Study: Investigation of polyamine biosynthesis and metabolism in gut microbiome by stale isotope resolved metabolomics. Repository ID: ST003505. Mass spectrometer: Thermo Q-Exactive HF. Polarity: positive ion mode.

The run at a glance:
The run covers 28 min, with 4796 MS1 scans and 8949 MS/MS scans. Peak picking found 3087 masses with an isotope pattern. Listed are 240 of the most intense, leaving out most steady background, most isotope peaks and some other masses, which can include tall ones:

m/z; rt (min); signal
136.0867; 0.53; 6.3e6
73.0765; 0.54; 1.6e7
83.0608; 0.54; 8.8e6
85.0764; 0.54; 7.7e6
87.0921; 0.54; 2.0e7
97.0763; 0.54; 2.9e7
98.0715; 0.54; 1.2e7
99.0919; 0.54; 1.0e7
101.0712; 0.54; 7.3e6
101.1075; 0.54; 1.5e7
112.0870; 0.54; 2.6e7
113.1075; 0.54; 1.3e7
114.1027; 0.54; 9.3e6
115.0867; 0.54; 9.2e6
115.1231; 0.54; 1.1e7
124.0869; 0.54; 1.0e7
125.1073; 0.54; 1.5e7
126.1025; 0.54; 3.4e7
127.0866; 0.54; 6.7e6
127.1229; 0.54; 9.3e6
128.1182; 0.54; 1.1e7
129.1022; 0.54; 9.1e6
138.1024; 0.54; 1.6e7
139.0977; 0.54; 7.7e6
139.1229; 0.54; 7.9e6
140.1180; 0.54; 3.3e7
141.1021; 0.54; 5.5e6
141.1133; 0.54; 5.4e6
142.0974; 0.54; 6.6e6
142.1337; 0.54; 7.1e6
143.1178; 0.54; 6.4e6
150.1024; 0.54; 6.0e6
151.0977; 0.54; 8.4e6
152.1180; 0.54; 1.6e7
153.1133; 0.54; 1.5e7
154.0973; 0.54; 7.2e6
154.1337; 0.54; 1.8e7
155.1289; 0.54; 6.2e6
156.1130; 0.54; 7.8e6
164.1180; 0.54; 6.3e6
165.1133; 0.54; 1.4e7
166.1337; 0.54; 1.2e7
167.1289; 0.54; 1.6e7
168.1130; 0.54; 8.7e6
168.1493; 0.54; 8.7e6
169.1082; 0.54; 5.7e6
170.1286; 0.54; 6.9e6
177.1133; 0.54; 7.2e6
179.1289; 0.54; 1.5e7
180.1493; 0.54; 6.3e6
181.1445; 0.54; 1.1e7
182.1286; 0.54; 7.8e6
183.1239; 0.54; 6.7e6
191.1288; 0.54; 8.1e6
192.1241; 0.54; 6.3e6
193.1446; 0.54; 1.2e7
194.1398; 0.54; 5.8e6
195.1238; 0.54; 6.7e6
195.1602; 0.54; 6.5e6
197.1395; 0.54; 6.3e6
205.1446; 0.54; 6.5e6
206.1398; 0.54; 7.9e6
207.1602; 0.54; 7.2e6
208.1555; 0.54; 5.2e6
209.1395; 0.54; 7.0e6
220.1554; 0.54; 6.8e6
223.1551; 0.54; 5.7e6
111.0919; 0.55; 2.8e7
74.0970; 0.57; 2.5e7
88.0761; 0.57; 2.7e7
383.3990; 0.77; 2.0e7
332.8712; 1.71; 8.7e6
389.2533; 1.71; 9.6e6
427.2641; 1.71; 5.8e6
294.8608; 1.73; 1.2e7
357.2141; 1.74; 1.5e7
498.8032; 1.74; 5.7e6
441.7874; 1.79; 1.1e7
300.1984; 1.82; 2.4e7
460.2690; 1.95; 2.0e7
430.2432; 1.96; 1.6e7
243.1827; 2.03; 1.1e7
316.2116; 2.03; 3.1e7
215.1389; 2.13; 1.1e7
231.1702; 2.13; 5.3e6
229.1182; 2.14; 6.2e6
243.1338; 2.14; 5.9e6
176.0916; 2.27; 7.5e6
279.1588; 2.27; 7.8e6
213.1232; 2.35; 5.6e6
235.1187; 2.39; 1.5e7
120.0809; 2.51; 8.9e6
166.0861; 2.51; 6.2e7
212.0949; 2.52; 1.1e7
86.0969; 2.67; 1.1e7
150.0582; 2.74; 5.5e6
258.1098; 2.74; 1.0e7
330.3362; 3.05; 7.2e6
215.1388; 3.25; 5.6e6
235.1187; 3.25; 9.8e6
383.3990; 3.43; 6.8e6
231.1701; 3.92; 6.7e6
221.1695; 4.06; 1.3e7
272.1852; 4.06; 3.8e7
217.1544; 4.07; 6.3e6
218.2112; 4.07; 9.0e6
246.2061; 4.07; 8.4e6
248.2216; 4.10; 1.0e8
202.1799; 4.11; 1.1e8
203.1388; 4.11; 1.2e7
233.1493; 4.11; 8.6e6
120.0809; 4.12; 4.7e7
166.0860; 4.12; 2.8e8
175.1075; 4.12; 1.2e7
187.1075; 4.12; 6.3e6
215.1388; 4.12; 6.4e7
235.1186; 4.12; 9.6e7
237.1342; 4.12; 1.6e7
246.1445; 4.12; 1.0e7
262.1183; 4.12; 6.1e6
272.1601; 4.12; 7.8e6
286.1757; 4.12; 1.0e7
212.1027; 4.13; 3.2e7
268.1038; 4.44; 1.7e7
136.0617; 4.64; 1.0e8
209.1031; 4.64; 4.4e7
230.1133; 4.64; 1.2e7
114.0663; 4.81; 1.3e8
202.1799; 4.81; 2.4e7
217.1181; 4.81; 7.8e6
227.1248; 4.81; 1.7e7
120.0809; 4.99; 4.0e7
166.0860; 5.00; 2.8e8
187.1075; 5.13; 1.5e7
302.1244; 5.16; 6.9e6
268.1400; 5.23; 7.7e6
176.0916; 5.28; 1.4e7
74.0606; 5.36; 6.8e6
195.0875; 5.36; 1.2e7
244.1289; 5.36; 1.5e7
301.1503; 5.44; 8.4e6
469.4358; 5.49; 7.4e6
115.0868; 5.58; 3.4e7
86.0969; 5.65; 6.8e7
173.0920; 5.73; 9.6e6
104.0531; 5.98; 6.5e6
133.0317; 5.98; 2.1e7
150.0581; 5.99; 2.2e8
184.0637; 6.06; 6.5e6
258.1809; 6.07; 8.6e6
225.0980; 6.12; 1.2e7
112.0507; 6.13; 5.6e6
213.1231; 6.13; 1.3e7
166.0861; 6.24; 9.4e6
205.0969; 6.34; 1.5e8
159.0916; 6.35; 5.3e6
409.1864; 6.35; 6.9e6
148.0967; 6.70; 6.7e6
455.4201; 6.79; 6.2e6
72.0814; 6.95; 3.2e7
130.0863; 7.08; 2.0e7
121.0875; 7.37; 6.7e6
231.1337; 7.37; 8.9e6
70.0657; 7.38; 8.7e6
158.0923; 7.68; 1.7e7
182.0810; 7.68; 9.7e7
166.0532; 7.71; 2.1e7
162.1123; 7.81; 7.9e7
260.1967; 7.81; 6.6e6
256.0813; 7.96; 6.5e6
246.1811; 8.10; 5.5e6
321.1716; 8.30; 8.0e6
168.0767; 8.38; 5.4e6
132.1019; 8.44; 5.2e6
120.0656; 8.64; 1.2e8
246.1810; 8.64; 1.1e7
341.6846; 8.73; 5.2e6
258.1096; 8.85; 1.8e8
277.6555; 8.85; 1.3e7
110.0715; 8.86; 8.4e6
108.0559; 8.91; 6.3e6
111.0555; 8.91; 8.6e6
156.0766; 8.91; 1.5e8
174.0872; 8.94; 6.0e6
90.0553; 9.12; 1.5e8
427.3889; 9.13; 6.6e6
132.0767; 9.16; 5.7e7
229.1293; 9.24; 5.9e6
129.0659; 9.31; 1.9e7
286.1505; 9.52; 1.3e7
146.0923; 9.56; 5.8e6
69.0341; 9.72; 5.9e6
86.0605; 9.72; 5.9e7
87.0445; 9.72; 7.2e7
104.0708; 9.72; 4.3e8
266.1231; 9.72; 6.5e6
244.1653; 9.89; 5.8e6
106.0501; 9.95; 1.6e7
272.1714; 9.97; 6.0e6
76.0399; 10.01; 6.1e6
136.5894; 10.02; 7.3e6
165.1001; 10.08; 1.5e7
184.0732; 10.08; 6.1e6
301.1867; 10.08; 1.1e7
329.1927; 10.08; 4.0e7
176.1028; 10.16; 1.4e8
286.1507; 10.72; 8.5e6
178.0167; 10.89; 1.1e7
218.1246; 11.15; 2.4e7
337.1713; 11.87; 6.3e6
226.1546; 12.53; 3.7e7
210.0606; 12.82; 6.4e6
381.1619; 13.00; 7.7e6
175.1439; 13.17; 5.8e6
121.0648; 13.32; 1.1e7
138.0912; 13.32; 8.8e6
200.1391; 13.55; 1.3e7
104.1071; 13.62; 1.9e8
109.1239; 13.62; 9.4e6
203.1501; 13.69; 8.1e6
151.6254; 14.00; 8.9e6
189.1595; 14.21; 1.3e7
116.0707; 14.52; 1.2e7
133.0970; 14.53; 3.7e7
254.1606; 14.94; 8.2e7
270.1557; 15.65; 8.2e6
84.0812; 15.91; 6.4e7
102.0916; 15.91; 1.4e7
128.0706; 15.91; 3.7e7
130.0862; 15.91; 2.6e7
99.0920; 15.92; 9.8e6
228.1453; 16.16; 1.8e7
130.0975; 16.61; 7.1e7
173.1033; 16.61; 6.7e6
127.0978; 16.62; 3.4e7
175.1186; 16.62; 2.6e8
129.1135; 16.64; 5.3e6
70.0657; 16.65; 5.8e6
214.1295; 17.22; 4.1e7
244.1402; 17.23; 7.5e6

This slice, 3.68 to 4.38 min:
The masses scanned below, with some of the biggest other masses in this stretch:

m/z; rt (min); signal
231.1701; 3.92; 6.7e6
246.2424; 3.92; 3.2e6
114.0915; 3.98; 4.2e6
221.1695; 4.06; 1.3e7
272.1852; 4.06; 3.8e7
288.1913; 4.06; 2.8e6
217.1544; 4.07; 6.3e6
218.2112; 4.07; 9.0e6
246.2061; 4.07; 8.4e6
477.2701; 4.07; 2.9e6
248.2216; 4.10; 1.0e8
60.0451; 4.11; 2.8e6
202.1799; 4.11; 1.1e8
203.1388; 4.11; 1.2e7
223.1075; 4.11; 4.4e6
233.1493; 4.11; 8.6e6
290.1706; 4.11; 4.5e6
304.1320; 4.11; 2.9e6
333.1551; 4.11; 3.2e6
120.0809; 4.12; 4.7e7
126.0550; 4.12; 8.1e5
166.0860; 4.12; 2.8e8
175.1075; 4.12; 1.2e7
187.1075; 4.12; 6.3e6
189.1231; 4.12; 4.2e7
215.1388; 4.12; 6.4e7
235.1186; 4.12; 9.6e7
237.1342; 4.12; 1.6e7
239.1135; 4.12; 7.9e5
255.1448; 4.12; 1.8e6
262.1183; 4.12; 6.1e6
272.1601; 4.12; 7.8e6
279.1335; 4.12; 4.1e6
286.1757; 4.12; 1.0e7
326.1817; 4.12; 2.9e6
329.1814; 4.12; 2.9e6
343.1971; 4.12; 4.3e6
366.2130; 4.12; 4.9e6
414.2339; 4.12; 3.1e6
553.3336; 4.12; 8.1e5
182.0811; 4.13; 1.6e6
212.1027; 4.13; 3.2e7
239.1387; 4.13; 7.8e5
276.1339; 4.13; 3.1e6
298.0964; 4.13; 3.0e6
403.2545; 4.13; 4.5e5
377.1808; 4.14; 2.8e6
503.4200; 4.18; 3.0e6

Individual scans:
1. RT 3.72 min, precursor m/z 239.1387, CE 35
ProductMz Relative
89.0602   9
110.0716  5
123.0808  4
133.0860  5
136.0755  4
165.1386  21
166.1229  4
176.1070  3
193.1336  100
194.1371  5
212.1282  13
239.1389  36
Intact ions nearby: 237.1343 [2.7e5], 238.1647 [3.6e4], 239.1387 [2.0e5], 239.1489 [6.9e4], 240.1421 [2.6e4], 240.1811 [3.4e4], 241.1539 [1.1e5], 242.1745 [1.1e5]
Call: The ion is C12H19N2O3+.
Peak assignments: 165.1386 = C10H17N2+ loss of C2H2O3 | 166.1229 = C10H16NO+ loss of C2H3NO2 | 193.1336 = C11H17N2O+ loss of CH2O2 | 212.1282 = C11H18NO3+ loss of HCN | 239.1389 = C12H19N2O3+ precursor

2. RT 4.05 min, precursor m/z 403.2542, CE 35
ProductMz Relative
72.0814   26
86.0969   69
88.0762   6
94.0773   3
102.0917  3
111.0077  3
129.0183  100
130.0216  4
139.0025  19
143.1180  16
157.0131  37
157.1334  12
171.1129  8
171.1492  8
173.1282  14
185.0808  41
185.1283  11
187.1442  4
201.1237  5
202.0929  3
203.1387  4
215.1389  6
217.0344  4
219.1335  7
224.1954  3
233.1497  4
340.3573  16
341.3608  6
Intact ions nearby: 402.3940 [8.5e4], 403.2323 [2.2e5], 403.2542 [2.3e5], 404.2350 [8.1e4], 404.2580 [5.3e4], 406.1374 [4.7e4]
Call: Best ion formula, uncertain: C18H35N4O6+. Another ion of the same compound would help confirm this.
Peak assignments: 72.0814 = C4H10N+ | 86.0969 = C5H12N+ | 88.0762 = C4H10NO+ | 129.0183 = C5H5O4+ | 143.1180 = C7H15N2O+ | 157.0131 = C6H5O5+ | 157.1334 = C8H17N2O+ | 171.1129 = C8H15N2O2+ | 171.1492 = C9H19N2O+ | 173.1282 = C8H17N2O2+ | 185.0808 = C9H13O4+ | 185.1283 = C9H17N2O2+ | 201.1237 = C9H17N2O3+ | 203.1387 = C9H19N2O3+ | 215.1389 = C10H19N2O3+ loss of C8H16N2O3 | 233.1497 = C10H21N2O4+ loss of C8H14N2O2

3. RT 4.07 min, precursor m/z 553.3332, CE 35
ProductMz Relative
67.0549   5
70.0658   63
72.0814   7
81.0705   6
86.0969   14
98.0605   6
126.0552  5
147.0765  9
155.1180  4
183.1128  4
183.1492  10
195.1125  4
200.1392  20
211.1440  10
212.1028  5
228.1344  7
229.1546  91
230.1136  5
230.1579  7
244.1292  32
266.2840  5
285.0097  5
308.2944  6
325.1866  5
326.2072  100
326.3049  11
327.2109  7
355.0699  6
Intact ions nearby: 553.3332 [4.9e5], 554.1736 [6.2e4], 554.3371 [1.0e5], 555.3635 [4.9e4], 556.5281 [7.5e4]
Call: Tentatively CCC(C)C(NC(=O)C(N)CC(N)=O)C(=O)N1CCCC1C(=O)N1CCCC1C(=O)NC(CC(C)C)C(=O)O or a related isomer (C26H44N6O7, [M+H]+). Likely class: Polypeptides.
Peak assignments: 67.0549 = C5H7+ | 70.0658 = C4H8N+ | 72.0814 = C4H10N+ | 81.0705 = C6H9+ | 86.0969 = C5H12N+ | 98.0605 = C5H8NO+ | 126.0552 = C6H8NO2+ | 147.0765 = C5H11N2O3+ | 155.1180 = C8H15N2O+ | 183.1128 = C9H15N2O2+ | 183.1492 = C10H19N2O+ | 195.1125 = C10H15N2O2+ | 200.1392 = C9H18N3O2+ | 211.1440 = C11H19N2O2+ | 212.1028 = C9H14N3O3+ | 228.1344 = C10H18N3O3+ | 229.1546 = C11H21N2O3+ | 230.1136 = C9H16N3O4+ | 244.1292 = C10H18N3O4+ | 266.2840 = C18H36N+ | 325.1866 = C15H25N4O4+

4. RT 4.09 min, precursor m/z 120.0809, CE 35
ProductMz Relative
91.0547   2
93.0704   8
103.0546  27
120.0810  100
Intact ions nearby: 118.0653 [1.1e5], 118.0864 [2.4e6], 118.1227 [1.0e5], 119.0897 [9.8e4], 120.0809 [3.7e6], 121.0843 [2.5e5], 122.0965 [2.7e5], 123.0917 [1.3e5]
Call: The ion is C8H10N+. May be an in-source fragment.
Peak assignments: 91.0547 = C7H7+ loss of CH3N | 93.0704 = C7H9+ loss of HCN | 103.0546 = C8H7+ loss of NH3 | 120.0810 = C8H10N+ precursor

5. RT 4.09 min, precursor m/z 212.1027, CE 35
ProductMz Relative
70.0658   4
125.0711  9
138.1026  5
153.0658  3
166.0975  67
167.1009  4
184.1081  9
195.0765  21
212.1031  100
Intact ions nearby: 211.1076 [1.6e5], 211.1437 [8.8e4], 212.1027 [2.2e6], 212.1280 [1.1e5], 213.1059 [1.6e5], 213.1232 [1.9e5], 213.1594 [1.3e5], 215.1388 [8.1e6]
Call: The ion is C9H14N3O3+. Likely class: Carboxylic acids and derivatives.
Peak assignments: 70.0658 = C4H8N+ loss of C5H6N2O3 | 125.0711 = C6H9N2O+ loss of C3H5NO2 | 138.1026 = C7H12N3+ loss of C2H2O3 | 153.0658 = C7H9N2O2+ loss of C2H5NO | 166.0975 = C8H12N3O+ loss of CH2O2 | 184.1081 = C8H14N3O2+ loss of CO | 195.0765 = C9H11N2O3+ loss of NH3 | 212.1031 = C9H14N3O3+ precursor

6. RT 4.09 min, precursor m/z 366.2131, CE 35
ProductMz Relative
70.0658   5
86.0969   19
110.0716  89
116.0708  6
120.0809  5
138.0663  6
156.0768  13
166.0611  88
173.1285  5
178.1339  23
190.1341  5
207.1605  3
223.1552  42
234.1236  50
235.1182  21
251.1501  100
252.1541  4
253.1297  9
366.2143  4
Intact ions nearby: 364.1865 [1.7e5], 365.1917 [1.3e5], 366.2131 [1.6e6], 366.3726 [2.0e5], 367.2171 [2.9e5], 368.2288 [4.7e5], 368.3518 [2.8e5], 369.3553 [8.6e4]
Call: Tentatively CC(C)CC(N)C(=O)NC(Cc1cnc[nH]1)C(=O)N1CCCC1C(=O)O or a related isomer (C17H27N5O4, [M+H]+).
Structure candidates for C17H27N5O4 [M+H]+, most likely first: CC(C)CC(N)C(=O)NC(Cc1cnc[nH]1)C(=O)N1CCCC1C(=O)O (0.47) | CCC(C)C(N)C(=O)NC(Cc1cnc[nH]1)C(=O)N1CCCC1C(=O)O (0.11) | something else (0.42)
Peak assignments: 70.0658 = C4H8N+ | 86.0969 = C5H12N+ | 110.0716 = C5H8N3+ | 116.0708 = C5H10NO2+ | 120.0809 = C8H10N+ | 138.0663 = C6H8N3O+ | 156.0768 = C6H10N3O2+ | 166.0611 = C7H8N3O2+ | 173.1285 = C8H17N2O2+ loss of C9H11N3O2 | 178.1339 = C10H16N3+ loss of C7H12N2O4 | 190.1341 = C11H16N3+ loss of C6H12N2O4 | 223.1552 = C11H19N4O+ loss of C6H9NO3 | 234.1236 = C12H16N3O2+ loss of C5H12N2O2 | 251.1501 = C12H19N4O2+ loss of C5H9NO2 | 253.1297 = C11H17N4O3+ loss of C6H11NO | 366.2143 = C17H28N5O4+ precursor

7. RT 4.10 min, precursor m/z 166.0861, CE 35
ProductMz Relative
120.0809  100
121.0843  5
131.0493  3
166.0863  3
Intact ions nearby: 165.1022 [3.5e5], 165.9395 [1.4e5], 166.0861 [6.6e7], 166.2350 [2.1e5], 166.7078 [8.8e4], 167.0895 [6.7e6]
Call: [M+H]+ of Phenylalanine (C9H11NO2); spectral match. NC(Cc1ccccc1)C(=O)O. Belongs to Organic acids and derivatives / Carboxylic acids and derivatives.
Peak assignments: 120.0809 = C8H10N+ loss of CH2O2 | 131.0493 = C9H7O+ loss of H2O + NH3 | 166.0863 = C9H12NO2+ precursor

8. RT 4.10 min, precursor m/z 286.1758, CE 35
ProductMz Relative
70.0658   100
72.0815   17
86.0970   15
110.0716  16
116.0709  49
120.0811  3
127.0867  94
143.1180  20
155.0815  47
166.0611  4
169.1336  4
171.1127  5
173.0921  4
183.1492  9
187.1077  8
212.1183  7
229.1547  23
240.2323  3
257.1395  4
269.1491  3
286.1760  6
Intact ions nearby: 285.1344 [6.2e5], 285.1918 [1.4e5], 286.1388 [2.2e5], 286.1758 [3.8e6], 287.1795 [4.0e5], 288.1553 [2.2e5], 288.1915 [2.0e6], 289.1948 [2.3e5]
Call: Ion C13H24N3O4+, likely [M+H]+ of C13H23N3O4; structure open.
Peak assignments: 70.0658 = C4H8N+ | 72.0815 = C4H10N+ | 86.0970 = C5H12N+ | 110.0716 = C5H8N3+ loss of C8H16O4 | 116.0709 = C5H10NO2+ loss of C8H14N2O2 | 127.0867 = C6H11N2O+ loss of C7H13NO3 | 143.1180 = C7H15N2O+ loss of C6H9NO3 | 155.0815 = C7H11N2O2+ loss of C6H13NO2 | 169.1336 = C9H17N2O+ loss of C4H7NO3 | 171.1127 = C8H15N2O2+ loss of C5H9NO2 | 173.0921 = C7H13N2O3+ loss of C6H11NO | 183.1492 = C10H19N2O+ loss of C3H5NO3 | 187.1077 = C8H15N2O3+ loss of C5H9NO | 229.1547 = C11H21N2O3+ loss of C2H3NO | 286.1760 = C13H24N3O4+ precursor

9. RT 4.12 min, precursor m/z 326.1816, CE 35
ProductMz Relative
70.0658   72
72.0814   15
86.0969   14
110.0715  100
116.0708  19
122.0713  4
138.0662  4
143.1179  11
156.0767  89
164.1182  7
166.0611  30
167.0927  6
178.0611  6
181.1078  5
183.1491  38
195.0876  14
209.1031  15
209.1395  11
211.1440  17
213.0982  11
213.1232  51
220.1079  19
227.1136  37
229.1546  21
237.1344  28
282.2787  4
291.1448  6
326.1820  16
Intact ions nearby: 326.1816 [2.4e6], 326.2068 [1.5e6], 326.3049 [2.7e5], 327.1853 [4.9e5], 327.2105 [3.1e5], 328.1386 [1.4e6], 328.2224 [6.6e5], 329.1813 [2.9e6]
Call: Tentatively CC(N)C(=O)NC(Cc1cnc[nH]1)C(=O)NC(C(=O)O)C(C)C or a related isomer (C14H23N5O4, [M+H]+). Likely class: Polypeptides.
Peak assignments: 70.0658 = C4H8N+ | 72.0814 = C4H10N+ | 86.0969 = C5H12N+ | 110.0715 = C5H8N3+ | 116.0708 = C5H10NO2+ | 122.0713 = C6H8N3+ | 138.0662 = C6H8N3O+ loss of C8H16N2O3 | 143.1179 = C7H15N2O+ loss of C7H9N3O3 | 156.0767 = C6H10N3O2+ loss of C8H14N2O2 | 164.1182 = C9H14N3+ loss of C5H10N2O4 | 166.0611 = C7H8N3O2+ loss of C7H16N2O2 | 167.0927 = C7H11N4O+ loss of C7H13NO3 | 178.0611 = C8H8N3O2+ loss of C6H16N2O2 | 183.1491 = C10H19N2O+ loss of C4H5N3O3 | 195.0876 = C8H11N4O2+ loss of C6H13NO2 | 209.1031 = C9H13N4O2+ loss of C5H11NO2 | 209.1395 = C10H17N4O+ loss of C4H7NO3 | 211.1440 = C11H19N2O2+ loss of C3H5N3O2 | 213.0982 = C8H13N4O3+ loss of C6H11NO | 213.1232 = C10H17N2O3+ loss of C4H7N3O | 220.1079 = C11H14N3O2+ loss of C3H10N2O2 | 227.1136 = C9H15N4O3+ loss of C5H9NO | 229.1546 = C11H21N2O3+ loss of C3H3N3O | 237.1344 = C11H17N4O2+ loss of C3H7NO2 | 291.1448 = C14H19N4O3+ loss of H2O + NH3 | 326.1820 = C14H24N5O4+ precursor

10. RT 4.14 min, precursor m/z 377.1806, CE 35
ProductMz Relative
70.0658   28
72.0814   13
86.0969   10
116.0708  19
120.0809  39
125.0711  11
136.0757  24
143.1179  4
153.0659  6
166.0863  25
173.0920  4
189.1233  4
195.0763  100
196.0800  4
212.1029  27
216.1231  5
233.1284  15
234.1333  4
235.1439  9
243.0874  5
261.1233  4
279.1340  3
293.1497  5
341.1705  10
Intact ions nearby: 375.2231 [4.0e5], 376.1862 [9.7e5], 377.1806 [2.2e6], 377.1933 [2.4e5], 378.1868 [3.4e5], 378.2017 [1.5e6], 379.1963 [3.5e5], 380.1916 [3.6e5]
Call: Low-mass fragments fit 153.0659 C7H9N2O2+, 136.0757 C8H10NO+, 125.0711 C6H9N2O+, 120.0809 C8H10N+, 116.0708 C5H10NO2+, 86.0969 C5H12N+, 72.0814 C4H10N+, 70.0658 C4H8N+. Formula: undetermined. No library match.

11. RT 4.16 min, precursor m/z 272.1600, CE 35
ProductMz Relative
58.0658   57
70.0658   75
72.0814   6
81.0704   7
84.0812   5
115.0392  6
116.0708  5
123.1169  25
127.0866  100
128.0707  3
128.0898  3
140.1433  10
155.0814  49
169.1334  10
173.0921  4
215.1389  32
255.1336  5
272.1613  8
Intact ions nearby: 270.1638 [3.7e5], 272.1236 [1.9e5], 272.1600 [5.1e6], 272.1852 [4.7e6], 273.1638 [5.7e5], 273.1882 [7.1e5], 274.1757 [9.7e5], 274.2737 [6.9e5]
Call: Tentatively Gly-Pro-Val, CC(C)C(NC(=O)C1CCCN1C(=O)CN)C(=O)O or a related isomer (C12H21N3O4, [M+H]+). Likely class: Polypeptides. The spectrum may be mixed.
Structure candidates for C12H21N3O4 [M+H]+, most likely first: Gly-Pro-Val, CC(C)C(NC(=O)C1CCCN1C(=O)CN)C(=O)O (0.38) | something else (0.62)
Peak assignments: 58.0658 = C3H8N+ | 70.0658 = C4H8N+ | 72.0814 = C4H10N+ | 81.0704 = C6H9+ loss of C6H13N3O4 | 84.0812 = C5H10N+ loss of C7H12N2O4 | 115.0392 = C5H7O3+ loss of C7H15N3O | 116.0708 = C5H10NO2+ loss of C7H12N2O2 | 123.1169 = C9H15+ loss of C3H7N3O4 | 127.0866 = C6H11N2O+ loss of C6H11NO3 | 140.1433 = C9H18N+ loss of C3H4N2O4 | 155.0814 = C7H11N2O2+ loss of C5H11NO2 | 169.1334 = C9H17N2O+ loss of C3H5NO3 | 173.0921 = C7H13N2O3+ loss of C5H9NO | 215.1389 = C10H19N2O3+ loss of C2H3NO | 255.1336 = C12H19N2O4+ loss of NH3 | 272.1613 = C12H22N3O4+ precursor

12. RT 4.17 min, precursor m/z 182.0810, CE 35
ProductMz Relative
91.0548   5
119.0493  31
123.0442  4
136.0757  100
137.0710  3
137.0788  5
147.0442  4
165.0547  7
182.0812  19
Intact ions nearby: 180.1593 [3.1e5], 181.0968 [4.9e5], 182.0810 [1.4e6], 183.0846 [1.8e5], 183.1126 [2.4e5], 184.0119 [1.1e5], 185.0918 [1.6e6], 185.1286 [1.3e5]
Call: Tentatively Tyrosine, NC(Cc1ccc(O)cc1)C(=O)O or a related isomer (C9H11NO3, [M+H]+). Likely class: Carboxylic acids and derivatives.
Structure candidates for C9H11NO3 [M+H]+, most likely first: Tyrosine, NC(Cc1ccc(O)cc1)C(=O)O (0.44) | something else (0.56)
Peak assignments: 91.0548 = C7H7+ loss of C2H5NO3 | 119.0493 = C8H7O+ loss of CH5NO2 | 136.0757 = C8H10NO+ loss of CH2O2 | 147.0442 = C9H7O2+ loss of H2O + NH3 | 165.0547 = C9H9O3+ loss of NH3 | 182.0812 = C9H12NO3+ precursor

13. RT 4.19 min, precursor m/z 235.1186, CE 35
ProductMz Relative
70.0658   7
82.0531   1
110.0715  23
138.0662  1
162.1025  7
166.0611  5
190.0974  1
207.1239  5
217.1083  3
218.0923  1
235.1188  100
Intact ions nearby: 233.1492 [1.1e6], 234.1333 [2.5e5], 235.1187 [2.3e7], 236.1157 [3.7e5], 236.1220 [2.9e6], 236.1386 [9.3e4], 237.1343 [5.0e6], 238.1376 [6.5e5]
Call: C11H14N4O2, seen as [M+H]+. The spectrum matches Cyclo(his-pro), O=C1NC(Cc2cnc[nH]2)C(=O)N2CCCC12 (MSI level 2). Compound class: Carboxylic acids and derivatives.
Peak assignments: 70.0658 = C4H8N+ loss of C7H7N3O2 | 110.0715 = C5H8N3+ loss of C6H7NO2 | 138.0662 = C6H8N3O+ loss of C5H7NO | 162.1025 = C9H12N3+ loss of C2H3NO2 | 166.0611 = C7H8N3O2+ loss of C4H7N | 190.0974 = C10H12N3O+ loss of CH3NO | 207.1239 = C10H15N4O+ loss of CO | 217.1083 = C11H13N4O+ loss of H2O | 235.1188 = C11H15N4O2+ precursor

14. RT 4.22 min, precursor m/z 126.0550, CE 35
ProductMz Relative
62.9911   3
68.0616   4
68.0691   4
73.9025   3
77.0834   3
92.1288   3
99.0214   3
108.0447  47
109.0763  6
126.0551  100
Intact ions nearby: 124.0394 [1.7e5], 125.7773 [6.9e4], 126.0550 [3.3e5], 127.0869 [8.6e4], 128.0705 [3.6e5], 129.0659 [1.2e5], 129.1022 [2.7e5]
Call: Best ion formula, uncertain: C6H8NO2+.
Structure candidates for C6H7NO2 [M+H]+, most likely first: 3-Hydroxypyridine-2-methanol, OCc1ncccc1O (0.12) | 6-(hydroxymethyl)pyridin-3-ol, OCc1ccc(O)cn1 (0.03) | something else (0.85)
Peak assignments: 108.0447 = C6H6NO+ loss of H2O | 126.0551 = C6H8NO2+ precursor

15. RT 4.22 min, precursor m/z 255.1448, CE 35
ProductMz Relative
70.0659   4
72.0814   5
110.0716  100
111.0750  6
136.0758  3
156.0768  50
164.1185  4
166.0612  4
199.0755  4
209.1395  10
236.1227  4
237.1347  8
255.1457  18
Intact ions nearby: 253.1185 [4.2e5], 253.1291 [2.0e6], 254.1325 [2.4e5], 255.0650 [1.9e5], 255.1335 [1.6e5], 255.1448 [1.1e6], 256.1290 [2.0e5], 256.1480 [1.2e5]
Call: Tentatively valylhistidine, CC(C)C(N)C(=O)NC(Cc1cnc[nH]1)C(=O)O or a related isomer (C11H18N4O3, [M+H]+). Likely class: Carboxylic acids and derivatives.
Structure candidates for C11H18N4O3 [M+H]+, most likely first: valylhistidine, CC(C)C(N)C(=O)NC(Cc1cnc[nH]1)C(=O)O (0.48) | something else (0.52)
Peak assignments: 70.0659 = C4H8N+ loss of C7H11N3O3 | 72.0814 = C4H10N+ loss of C7H9N3O3 | 110.0716 = C5H8N3+ loss of C6H11NO3 | 156.0768 = C6H10N3O2+ loss of C5H9NO | 209.1395 = C10H17N4O+ loss of CH2O2 | 237.1347 = C11H17N4O2+ loss of H2O | 255.1457 = C11H19N4O3+ precursor

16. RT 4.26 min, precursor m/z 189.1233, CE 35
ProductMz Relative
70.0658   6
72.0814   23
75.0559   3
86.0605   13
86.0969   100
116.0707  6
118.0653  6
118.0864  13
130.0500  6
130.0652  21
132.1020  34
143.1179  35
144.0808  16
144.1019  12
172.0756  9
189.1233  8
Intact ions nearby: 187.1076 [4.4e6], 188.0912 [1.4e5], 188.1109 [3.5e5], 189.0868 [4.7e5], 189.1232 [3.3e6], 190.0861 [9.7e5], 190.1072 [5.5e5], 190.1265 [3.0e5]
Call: The ion is C8H17N2O3+. Likely class: Carboxylic acids and derivatives.
Peak assignments: 70.0658 = C4H8N+ loss of C4H9NO3 | 72.0814 = C4H10N+ loss of C4H7NO3 | 86.0605 = C4H8NO+ loss of C4H9NO2 | 86.0969 = C5H12N+ loss of C3H5NO3 | 116.0707 = C5H10NO2+ loss of C3H7NO | 118.0653 = C8H8N+ | 118.0864 = C5H12NO2+ loss of C3H5NO | 130.0500 = C5H8NO3+ loss of C3H9N | 132.1020 = C6H14NO2+ loss of C2H3NO | 143.1179 = C7H15N2O+ loss of CH2O2 | 144.1019 = C7H14NO2+ loss of CH3NO | 189.1233 = C8H17N2O3+ precursor

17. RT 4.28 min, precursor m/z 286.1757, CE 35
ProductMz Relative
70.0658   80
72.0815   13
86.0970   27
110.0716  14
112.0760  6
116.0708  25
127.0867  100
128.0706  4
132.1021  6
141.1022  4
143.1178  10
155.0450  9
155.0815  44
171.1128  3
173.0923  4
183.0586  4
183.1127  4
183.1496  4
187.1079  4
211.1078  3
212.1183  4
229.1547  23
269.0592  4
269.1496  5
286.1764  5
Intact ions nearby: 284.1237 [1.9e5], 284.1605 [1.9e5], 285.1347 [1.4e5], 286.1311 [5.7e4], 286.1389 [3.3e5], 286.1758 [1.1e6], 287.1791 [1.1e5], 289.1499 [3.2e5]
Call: Ion C13H24N3O4+, likely [M+H]+ of C13H23N3O4; structure open.
Structure candidates for C13H23N3O4 [M+H]+, most likely first: Gly-Pro-Ile, CCC(C)C(NC(=O)C1CCCN1C(=O)CN)C(=O)O (0.15) | Gly-Pro-Leu, CC(C)CC(NC(=O)C1CCCN1C(=O)CN)C(=O)O (0.10) | something else (0.75)
Peak assignments: 70.0658 = C4H8N+ | 72.0815 = C4H10N+ | 86.0970 = C5H12N+ | 110.0716 = C5H8N3+ loss of C8H16O4 | 112.0760 = C6H10NO+ loss of C7H14N2O3 | 116.0708 = C5H10NO2+ loss of C8H14N2O2 | 127.0867 = C6H11N2O+ loss of C7H13NO3 | 128.0706 = C6H10NO2+ loss of C7H14N2O2 | 132.1021 = C6H14NO2+ loss of C7H10N2O2 | 141.1022 = C7H13N2O+ loss of C6H11NO3 | 143.1178 = C7H15N2O+ loss of C6H9NO3 | 155.0450 = C6H7N2O3+ loss of C7H17NO | 155.0815 = C7H11N2O2+ loss of C6H13NO2 | 183.1127 = C9H15N2O2+ loss of C4H9NO2 | 183.1496 = C10H19N2O+ loss of C3H5NO3 | 229.1547 = C11H21N2O3+ loss of C2H3NO | 269.1496 = C13H21N2O4+ loss of NH3 | 286.1764 = C13H24N3O4+ precursor

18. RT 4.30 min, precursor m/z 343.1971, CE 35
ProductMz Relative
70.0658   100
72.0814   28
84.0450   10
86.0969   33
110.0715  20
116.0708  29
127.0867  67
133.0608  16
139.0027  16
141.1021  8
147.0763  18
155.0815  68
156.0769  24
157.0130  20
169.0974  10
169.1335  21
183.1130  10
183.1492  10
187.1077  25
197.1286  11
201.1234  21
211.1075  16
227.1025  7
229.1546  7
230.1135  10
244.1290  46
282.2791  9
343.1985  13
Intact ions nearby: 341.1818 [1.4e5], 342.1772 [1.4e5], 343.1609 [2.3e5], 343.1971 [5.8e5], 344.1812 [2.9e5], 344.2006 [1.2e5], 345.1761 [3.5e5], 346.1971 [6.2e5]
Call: Ion C15H27N4O5+, likely [M+H]+ of C15H26N4O5; structure open.
Peak assignments: 70.0658 = C4H8N+ | 72.0814 = C4H10N+ | 84.0450 = C4H6NO+ | 86.0969 = C5H12N+ | 110.0715 = C5H8N3+ | 116.0708 = C5H10NO2+ | 127.0867 = C6H11N2O+ | 133.0608 = C4H9N2O3+ | 141.1021 = C7H13N2O+ | 147.0763 = C5H11N2O3+ loss of C10H16N2O2 | 155.0815 = C7H11N2O2+ loss of C8H16N2O3 | 156.0769 = C6H10N3O2+ loss of C9H17NO3 | 157.0130 = C6H5O5+ loss of C9H22N4 | 169.0974 = C8H13N2O2+ loss of C7H14N2O3 | 169.1335 = C9H17N2O+ loss of C6H10N2O4 | 183.1130 = C9H15N2O2+ loss of C6H12N2O3 | 183.1492 = C10H19N2O+ loss of C5H8N2O4 | 187.1077 = C8H15N2O3+ loss of C7H12N2O2 | 197.1286 = C10H17N2O2+ loss of C5H10N2O3 | 201.1234 = C9H17N2O3+ loss of C6H10N2O2 | 211.1075 = C10H15N2O3+ loss of C5H12N2O2 | 227.1025 = C10H15N2O4+ loss of C5H12N2O | 229.1546 = C11H21N2O3+ loss of C4H6N2O2 | 230.1135 = C9H16N3O4+ loss of C6H11NO | 244.1290 = C10H18N3O4+ loss of C5H9NO | 343.1985 = C15H27N4O5+ precursor

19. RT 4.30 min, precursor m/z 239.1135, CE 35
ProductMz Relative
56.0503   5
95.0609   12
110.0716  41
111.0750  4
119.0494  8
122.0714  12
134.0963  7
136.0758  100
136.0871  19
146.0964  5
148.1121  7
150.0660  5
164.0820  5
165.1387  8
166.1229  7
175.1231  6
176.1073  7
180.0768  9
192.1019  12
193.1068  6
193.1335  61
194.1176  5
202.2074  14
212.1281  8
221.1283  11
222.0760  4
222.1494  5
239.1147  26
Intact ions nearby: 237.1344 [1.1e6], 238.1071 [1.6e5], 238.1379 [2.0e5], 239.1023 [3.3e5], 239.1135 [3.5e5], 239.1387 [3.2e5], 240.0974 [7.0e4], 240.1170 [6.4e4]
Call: Best ion formula, uncertain: C10H15N4O3+. The spectrum may be mixed.
Peak assignments: 56.0503 = C3H6N+ loss of C7H9N3O3 | 95.0609 = C5H7N2+ loss of C5H8N2O3 | 110.0716 = C5H8N3+ loss of C5H7NO3 | 119.0494 = C8H7O+ loss of C2H8N4O2 | 122.0714 = C6H8N3+ loss of C4H7NO3 | 134.0963 = C9H12N+ loss of CH3N3O3 | 136.0758 = C8H10NO+ loss of C2H5N3O2 | 136.0871 = C7H10N3+ loss of C3H5NO3 | 150.0660 = C7H8N3O+ loss of C3H7NO2 | 164.0820 = C8H10N3O+ loss of C2H5NO2 | 180.0768 = C8H10N3O2+ loss of C2H5NO | 192.1019 = C9H12N4O+• | 239.1147 = C10H15N4O3+ precursor

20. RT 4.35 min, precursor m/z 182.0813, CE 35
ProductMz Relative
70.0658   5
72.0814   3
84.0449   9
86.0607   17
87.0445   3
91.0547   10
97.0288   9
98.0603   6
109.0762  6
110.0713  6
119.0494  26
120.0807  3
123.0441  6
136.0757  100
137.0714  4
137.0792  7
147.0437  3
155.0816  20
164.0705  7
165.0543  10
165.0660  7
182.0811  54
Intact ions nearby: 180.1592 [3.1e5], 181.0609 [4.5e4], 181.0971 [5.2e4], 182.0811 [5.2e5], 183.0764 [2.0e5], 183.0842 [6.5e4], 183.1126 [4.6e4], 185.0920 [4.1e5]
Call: The ion is C9H12NO3+. Likely class: Carboxylic acids and derivatives.
Peak assignments: 70.0658 = C4H8N+ loss of C5H4O3 | 84.0449 = C4H6NO+ loss of C5H6O2 | 86.0607 = C4H8NO+ loss of C5H4O2 | 91.0547 = C7H7+ loss of C2H5NO3 | 97.0288 = C5H5O2+ loss of C4H7NO | 98.0603 = C5H8NO+ loss of C4H4O2 | 119.0494 = C8H7O+ loss of CH5NO2 | 123.0441 = C7H7O2+ loss of C2H5NO | 136.0757 = C8H10NO+ loss of CH2O2 | 164.0705 = C9H10NO2+ loss of H2O | 165.0543 = C9H9O3+ loss of NH3 | 182.0811 = C9H12NO3+ precursor

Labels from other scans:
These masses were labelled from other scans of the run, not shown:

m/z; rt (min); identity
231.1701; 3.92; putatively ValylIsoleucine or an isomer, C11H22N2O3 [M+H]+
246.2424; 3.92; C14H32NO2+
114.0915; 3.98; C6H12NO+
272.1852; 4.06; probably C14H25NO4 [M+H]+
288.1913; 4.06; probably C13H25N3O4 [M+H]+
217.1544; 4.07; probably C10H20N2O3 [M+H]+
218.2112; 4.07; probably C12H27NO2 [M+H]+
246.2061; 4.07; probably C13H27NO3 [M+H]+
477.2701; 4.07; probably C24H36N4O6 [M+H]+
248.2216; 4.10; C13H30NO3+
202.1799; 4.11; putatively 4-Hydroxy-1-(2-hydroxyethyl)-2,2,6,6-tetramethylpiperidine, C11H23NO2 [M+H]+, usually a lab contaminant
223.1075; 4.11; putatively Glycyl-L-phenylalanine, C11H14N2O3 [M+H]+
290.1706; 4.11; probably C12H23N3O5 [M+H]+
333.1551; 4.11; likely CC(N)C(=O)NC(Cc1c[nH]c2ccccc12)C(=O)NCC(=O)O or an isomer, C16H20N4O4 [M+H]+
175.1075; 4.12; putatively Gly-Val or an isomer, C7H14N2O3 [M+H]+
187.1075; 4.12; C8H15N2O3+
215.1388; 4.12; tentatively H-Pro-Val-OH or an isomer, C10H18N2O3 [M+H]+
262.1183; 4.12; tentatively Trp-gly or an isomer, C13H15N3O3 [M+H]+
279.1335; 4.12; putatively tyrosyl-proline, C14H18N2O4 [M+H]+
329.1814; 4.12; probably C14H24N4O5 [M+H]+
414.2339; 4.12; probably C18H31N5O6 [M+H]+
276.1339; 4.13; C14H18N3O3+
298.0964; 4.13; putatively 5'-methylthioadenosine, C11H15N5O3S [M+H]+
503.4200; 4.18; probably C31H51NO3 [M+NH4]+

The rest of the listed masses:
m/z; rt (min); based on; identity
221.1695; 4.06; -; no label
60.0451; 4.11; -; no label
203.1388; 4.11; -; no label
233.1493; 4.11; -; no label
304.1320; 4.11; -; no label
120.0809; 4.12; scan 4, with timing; C8H10N+, probably an in-source fragment of the molecule that gives 166.0860 (putatively Phenylalanine)
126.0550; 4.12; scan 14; tentatively C6H8NO2+
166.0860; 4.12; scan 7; putatively Phenylalanine, C9H11NO2 [M+H]+
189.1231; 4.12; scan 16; C8H17N2O3+
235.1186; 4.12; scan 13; putatively Cyclo(his-pro), C11H14N4O2 [M+H]+
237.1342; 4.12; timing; probably [M+H-H2O]+ of the molecule that gives 255.1448 (tentatively valylhistidine or an isomer)
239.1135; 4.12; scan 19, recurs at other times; tentatively C10H15N4O3+ (the spectrum may be mixed) (perhaps background, or a peak's tail)
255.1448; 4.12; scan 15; tentatively valylhistidine or an isomer, C11H18N4O3 [M+H]+
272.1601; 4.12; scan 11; tentatively Gly-Pro-Val or an isomer, C12H21N3O4 [M+H]+ (the spectrum may be mixed)
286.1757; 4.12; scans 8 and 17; probably C13H23N3O4 [M+H]+
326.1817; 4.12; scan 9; tentatively CC(N)C(=O)NC(Cc1cnc[nH]1)C(=O)NC(C(=O)O)C(C)C or an isomer, C14H23N5O4 [M+H]+
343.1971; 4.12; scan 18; probably C15H26N4O5 [M+H]+
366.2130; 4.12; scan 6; tentatively CC(C)CC(N)C(=O)NC(Cc1cnc[nH]1)C(=O)N1CCCC1C(=O)O or an isomer, C17H27N5O4 [M+H]+
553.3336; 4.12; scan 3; tentatively CCC(C)C(NC(=O)C(N)CC(N)=O)C(=O)N1CCCC1C(=O)N1CCCC1C(=O)NC(CC(C)C)C(=O)O or an isomer, C26H44N6O7 [M+H]+
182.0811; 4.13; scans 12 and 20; tentatively Tyrosine or an isomer, C9H11NO3 [M+H]+
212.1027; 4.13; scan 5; C9H14N3O3+
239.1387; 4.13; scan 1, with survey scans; probably an isotope peak of 237.1342, and not the ion that its scan alone suggests
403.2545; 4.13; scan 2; tentatively C18H35N4O6+
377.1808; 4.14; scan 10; no label

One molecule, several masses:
- At 4.12 min, 2 masses probably come from one molecule, putatively Phenylalanine (C9H11NO2): 166.0860 [M+H]+ and 120.0809 fragment.
- At 4.12 min, 2 masses probably come from one molecule, tentatively valylhistidine or an isomer (C11H18N4O3): 255.1448 [M+H]+ and 237.1342 [M+H-H2O]+.